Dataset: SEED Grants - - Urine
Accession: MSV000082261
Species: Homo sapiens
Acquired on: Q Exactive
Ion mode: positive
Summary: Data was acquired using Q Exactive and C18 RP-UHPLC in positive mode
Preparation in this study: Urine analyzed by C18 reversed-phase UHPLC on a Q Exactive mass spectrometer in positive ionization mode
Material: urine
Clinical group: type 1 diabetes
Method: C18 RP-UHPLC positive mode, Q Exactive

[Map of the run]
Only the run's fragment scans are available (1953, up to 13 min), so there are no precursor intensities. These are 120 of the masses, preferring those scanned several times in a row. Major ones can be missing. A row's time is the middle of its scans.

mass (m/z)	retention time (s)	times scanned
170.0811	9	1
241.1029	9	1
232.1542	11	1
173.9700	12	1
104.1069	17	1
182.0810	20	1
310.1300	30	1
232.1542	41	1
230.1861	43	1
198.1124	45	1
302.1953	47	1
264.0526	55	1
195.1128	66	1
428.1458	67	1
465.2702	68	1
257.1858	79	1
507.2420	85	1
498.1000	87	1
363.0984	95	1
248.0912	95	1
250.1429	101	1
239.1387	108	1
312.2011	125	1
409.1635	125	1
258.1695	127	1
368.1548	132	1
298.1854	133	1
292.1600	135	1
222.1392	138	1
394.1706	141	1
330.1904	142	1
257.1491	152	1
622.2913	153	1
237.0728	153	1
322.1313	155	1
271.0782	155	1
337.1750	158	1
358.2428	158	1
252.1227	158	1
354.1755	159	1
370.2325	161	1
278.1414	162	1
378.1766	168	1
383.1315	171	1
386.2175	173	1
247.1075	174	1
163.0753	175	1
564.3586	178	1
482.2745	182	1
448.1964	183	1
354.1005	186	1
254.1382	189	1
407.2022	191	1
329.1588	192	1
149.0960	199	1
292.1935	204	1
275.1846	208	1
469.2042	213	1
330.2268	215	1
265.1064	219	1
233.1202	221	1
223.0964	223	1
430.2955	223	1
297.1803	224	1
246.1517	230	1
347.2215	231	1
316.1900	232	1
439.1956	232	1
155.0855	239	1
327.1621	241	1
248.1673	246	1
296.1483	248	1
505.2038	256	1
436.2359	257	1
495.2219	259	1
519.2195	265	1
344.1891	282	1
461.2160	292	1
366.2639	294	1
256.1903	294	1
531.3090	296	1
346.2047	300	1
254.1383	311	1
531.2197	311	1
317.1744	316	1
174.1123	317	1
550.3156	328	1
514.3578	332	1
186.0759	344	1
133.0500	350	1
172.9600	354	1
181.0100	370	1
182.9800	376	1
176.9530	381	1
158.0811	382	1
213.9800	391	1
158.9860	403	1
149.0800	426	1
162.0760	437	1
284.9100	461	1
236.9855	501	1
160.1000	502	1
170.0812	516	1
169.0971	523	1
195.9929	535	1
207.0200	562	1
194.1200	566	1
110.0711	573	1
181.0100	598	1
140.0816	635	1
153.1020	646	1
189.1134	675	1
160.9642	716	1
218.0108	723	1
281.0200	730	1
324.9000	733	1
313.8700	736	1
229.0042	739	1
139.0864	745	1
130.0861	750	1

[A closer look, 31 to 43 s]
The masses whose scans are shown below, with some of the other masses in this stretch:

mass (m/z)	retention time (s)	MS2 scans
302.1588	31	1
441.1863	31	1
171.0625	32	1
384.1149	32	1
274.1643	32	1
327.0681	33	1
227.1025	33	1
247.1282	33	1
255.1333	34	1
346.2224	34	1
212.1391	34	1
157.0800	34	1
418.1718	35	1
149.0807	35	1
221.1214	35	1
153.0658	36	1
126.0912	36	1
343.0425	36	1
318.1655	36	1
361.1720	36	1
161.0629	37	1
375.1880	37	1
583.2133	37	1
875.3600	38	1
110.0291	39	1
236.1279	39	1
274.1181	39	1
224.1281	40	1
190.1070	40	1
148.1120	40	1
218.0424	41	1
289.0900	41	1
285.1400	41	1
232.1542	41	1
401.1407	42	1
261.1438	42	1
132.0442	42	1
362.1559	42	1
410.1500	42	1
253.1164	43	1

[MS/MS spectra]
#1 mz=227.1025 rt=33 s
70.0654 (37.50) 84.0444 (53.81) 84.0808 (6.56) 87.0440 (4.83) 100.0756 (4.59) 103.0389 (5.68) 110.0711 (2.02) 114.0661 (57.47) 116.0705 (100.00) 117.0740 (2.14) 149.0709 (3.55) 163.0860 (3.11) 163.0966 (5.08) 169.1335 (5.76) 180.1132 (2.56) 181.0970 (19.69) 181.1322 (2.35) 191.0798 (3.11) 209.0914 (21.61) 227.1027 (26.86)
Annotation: [M+H]+ of C10H14N2O4; a weak lead is PyroGlu-Pro, O=C1CCC(C(=O)N2CCCC2C(=O)O)N1 or something close to it.

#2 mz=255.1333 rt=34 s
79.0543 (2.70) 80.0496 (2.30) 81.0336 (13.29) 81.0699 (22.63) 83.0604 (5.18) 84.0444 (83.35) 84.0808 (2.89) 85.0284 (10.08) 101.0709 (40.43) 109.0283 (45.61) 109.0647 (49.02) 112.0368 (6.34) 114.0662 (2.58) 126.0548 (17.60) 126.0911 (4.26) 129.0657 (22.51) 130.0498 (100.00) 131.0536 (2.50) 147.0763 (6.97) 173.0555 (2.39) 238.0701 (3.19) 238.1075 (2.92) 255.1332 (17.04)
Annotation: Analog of FA 8:2 amide of glutamine; mass difference -14.0157, -CH2. Ion C12H19N2O4+, neutral C12H18N2O4. The link is tentative.

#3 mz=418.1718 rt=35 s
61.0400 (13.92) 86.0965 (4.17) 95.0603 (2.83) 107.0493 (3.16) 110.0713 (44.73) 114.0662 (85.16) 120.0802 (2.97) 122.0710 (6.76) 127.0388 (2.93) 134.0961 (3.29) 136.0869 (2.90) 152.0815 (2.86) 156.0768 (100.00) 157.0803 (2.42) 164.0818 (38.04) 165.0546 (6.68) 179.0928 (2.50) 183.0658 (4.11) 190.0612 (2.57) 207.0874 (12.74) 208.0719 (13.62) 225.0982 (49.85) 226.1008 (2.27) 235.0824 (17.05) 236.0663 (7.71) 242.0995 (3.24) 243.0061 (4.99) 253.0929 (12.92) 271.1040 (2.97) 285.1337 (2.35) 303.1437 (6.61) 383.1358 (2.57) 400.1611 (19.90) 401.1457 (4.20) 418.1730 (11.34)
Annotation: [M+H]+ of C19H23N5O6; a weak lead is NC(CC(=O)O)C(=O)NC(Cc1cnc[nH]1)C(=O)NC(Cc1ccccc1)C(=O)O or something close to it.
Structure candidates for C19H23N5O6 [M+H]+, most likely first:
NC(CC(=O)O)C(=O)NC(Cc1cnc[nH]1)C(=O)NC(Cc1ccccc1)C(=O)O, p=0.26
something else, p=0.74

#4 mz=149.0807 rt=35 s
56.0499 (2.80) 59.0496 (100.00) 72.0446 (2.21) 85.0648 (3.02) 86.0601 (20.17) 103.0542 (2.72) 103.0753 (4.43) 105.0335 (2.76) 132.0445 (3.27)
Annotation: Ion C6H13O4+, likely [M+H]+ of C6H12O4; structure open.

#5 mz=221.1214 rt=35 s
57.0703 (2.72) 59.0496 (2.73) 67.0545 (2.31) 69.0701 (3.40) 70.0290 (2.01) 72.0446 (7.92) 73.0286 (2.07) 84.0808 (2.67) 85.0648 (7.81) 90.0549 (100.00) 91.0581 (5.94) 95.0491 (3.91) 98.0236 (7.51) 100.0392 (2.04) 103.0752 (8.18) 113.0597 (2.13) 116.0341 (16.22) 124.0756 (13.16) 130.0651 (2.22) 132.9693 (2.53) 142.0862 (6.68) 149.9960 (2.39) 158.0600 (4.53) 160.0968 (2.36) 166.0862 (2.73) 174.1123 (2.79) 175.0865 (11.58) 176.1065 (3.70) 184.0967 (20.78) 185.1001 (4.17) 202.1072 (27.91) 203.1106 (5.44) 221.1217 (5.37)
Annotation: Likely pantothenic acid, CC(C)(CO)C(O)C(=O)NCCC(=O)O (C9H17NO5, [M+H]+). What was isolated is the M+1 isotope of that ion.

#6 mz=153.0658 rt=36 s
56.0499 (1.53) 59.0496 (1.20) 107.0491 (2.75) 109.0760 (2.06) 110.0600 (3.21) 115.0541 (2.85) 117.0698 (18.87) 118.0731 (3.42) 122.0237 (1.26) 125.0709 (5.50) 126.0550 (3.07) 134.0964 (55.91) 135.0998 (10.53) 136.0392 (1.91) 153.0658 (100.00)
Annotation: The ion is C7H9N2O2+.

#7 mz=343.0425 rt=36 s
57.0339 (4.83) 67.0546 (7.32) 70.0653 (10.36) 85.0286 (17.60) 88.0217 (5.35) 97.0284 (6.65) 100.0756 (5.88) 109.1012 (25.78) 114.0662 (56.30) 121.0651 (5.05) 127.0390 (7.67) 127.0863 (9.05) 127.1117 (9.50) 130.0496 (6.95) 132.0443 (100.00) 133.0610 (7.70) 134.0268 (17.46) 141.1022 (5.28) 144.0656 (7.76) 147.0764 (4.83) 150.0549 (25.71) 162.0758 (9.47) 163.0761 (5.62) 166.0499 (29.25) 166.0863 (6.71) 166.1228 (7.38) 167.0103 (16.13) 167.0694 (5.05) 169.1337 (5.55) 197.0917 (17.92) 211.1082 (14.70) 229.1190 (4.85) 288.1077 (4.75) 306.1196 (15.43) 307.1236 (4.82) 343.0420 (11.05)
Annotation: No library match. Formula: undetermined. Neutral losses: C6H8O6 to 167.0103. Small ions: 127.1117 C8H15O+, 114.0662 C4H8N3O+, 109.1012 C8H13+, 85.0286 C4H5O2+, 70.0653 C4H8N+.

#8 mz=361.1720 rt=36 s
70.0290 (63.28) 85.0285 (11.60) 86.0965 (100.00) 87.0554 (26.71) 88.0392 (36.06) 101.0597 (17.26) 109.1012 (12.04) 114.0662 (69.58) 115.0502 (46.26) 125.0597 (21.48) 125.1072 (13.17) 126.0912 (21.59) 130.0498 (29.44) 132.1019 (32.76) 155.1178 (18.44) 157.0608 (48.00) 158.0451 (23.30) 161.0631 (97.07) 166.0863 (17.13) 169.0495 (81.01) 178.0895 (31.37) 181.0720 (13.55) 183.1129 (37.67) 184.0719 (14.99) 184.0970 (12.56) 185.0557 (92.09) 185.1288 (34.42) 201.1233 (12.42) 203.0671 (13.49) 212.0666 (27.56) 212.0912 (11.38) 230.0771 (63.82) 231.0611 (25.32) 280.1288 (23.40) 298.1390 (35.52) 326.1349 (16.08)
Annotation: Ion C14H25N4O7+, likely [M+H]+ of C14H24N4O7; structure open.

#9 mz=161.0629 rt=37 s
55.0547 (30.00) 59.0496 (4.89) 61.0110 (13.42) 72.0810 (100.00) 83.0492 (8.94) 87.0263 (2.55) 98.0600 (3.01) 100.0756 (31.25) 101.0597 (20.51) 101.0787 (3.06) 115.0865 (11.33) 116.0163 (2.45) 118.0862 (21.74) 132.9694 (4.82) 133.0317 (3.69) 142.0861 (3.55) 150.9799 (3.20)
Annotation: Ion formula probably C7H13O2S+. This ion alone may not settle the call. Some main peaks are unassigned, so the spectrum may be mixed.

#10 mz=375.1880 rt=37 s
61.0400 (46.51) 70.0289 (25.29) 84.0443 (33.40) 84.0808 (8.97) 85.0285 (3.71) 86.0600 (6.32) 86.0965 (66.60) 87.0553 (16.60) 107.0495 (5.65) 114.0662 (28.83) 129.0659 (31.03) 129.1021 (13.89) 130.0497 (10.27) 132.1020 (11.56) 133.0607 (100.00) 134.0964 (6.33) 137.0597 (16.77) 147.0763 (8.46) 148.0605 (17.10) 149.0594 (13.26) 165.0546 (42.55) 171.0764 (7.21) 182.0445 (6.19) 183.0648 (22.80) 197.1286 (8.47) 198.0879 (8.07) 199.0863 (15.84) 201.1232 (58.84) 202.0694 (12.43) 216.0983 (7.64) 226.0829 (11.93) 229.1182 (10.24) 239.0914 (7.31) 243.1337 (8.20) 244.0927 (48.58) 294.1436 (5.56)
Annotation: Ion C15H27N4O7+, likely [M+H]+ of C15H26N4O7; structure open.

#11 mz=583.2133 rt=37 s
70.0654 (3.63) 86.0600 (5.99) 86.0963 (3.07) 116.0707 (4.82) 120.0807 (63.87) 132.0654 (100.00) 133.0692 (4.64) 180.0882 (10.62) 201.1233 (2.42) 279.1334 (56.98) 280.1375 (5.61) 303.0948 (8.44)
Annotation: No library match. Formula: undetermined. Small ions: 132.0654 C5H10NO3+, 120.0807 C8H10N+, 86.0600 C4H8NO+. Possible markers: 120.0807 (phenylalanine immonium).

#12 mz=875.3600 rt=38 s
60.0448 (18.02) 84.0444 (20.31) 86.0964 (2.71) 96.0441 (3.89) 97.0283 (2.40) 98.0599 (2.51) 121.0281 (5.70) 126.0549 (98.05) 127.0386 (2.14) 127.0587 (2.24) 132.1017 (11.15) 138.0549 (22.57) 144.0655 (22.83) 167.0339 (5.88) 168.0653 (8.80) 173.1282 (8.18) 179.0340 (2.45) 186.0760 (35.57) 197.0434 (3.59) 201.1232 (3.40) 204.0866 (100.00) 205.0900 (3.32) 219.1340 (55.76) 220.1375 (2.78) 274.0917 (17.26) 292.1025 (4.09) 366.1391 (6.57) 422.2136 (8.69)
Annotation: Ion formula probably C34H59N4O22+.

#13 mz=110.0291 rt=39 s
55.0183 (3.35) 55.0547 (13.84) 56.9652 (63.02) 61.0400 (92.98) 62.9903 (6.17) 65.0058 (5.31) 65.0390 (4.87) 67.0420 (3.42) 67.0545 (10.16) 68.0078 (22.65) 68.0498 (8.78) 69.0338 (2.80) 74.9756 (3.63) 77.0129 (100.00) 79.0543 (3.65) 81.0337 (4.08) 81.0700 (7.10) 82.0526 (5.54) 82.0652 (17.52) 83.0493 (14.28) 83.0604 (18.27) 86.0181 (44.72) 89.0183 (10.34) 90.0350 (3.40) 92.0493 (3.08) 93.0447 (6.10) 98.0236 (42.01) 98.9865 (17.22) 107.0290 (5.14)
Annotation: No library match. Formula: undetermined.

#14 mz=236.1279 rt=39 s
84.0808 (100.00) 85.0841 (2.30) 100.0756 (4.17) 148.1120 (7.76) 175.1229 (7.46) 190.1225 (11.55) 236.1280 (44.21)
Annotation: Ion C13H18NO3+, likely [M+H]+ of C13H17NO3; structure open.

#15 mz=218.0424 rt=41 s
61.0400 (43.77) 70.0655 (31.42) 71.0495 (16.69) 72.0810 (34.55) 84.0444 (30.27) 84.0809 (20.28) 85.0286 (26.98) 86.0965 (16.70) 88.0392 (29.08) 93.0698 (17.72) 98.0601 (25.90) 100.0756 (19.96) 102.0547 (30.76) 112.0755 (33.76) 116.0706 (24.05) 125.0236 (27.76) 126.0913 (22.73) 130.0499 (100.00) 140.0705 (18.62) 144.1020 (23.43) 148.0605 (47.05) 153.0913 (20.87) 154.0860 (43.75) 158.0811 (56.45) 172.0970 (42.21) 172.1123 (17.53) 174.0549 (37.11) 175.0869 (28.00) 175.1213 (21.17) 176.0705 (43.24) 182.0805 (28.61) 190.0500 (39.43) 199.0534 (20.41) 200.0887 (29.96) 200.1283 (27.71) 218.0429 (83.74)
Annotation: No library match. Formula: undetermined. Small ions: 130.0499 C5H8NO3+, 125.0236 C6H5O3+, 88.0392 C3H6NO2+, 85.0286 C4H5O2+, 84.0444 C4H6NO+. Possible markers: 84.0444 (glutamate or glutamine fragment).

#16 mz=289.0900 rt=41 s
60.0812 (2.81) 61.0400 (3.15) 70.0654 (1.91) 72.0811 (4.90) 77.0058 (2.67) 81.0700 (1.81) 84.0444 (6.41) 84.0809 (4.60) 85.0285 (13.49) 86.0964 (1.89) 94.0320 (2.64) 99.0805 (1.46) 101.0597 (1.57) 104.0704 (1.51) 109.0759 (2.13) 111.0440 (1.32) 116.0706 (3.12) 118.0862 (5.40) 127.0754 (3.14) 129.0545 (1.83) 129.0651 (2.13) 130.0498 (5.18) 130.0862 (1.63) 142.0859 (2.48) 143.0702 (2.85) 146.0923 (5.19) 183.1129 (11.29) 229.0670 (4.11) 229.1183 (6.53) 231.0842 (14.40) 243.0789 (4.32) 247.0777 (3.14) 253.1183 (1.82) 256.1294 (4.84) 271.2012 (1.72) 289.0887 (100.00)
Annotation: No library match. Formula: undetermined. Small ions: 146.0923 C5H12N3O2+, 130.0498 C5H8NO3+, 118.0862 C5H12NO2+, 85.0285 C4H5O2+, 84.0444 C4H6NO+. Possible markers: 85.0285 (the acylcarnitine marker), 84.0444 (glutamate or glutamine fragment).

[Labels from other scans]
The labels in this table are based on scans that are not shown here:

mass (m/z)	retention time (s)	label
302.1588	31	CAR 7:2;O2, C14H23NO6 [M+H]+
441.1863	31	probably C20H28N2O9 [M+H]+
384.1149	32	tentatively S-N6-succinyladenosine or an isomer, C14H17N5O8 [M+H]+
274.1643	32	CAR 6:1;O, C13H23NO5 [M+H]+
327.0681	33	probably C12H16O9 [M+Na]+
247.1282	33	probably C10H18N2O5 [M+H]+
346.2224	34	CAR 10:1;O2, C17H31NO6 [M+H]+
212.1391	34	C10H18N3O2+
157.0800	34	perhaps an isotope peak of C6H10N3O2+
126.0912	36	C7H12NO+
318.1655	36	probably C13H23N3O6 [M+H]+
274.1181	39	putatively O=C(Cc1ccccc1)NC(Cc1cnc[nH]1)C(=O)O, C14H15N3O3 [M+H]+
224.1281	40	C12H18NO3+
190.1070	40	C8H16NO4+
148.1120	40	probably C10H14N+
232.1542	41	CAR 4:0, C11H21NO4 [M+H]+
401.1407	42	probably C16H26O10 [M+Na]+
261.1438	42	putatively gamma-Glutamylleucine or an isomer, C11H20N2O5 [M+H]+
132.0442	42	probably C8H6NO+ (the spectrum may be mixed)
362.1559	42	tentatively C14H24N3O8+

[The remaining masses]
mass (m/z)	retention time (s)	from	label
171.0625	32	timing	probably [M+Na]+ of the molecule that gives 149.0807 (C6H12O4)
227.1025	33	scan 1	tentatively PyroGlu-Pro or an isomer, C10H14N2O4 [M+H]+
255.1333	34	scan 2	C12H19N2O4+
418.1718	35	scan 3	tentatively NC(CC(=O)O)C(=O)NC(Cc1cnc[nH]1)C(=O)NC(Cc1ccccc1)C(=O)O or an isomer, C19H23N5O6 [M+H]+
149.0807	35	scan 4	probably C6H12O4 [M+H]+
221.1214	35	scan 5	perhaps an isotope peak of C9H18NO5+
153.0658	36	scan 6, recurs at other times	probably C7H9N2O2+ (perhaps background, or a peak's tail)
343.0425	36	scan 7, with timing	probably [M+K]+ of the molecule that gives 327.0681 (C12H16O9)
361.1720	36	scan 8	probably C14H24N4O7 [M+H]+
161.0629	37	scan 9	tentatively C7H13O2S+ (the spectrum may be mixed)
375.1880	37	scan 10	probably C15H26N4O7 [M+H]+
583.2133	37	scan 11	unassigned
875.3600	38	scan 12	tentatively C34H59N4O22+
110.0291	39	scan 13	unassigned
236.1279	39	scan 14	probably C13H17NO3 [M+H]+
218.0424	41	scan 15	unassigned
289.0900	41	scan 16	unassigned
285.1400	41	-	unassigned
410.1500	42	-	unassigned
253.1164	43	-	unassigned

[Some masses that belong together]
- At 33 s, 2 masses probably come from one molecule, C12H16O9: 327.0681 [M+Na]+ and 343.0425 [M+K]+.
- At 35 s, 2 masses probably come from one molecule, C6H12O4: 149.0807 [M+H]+ and 171.0625 [M+Na]+.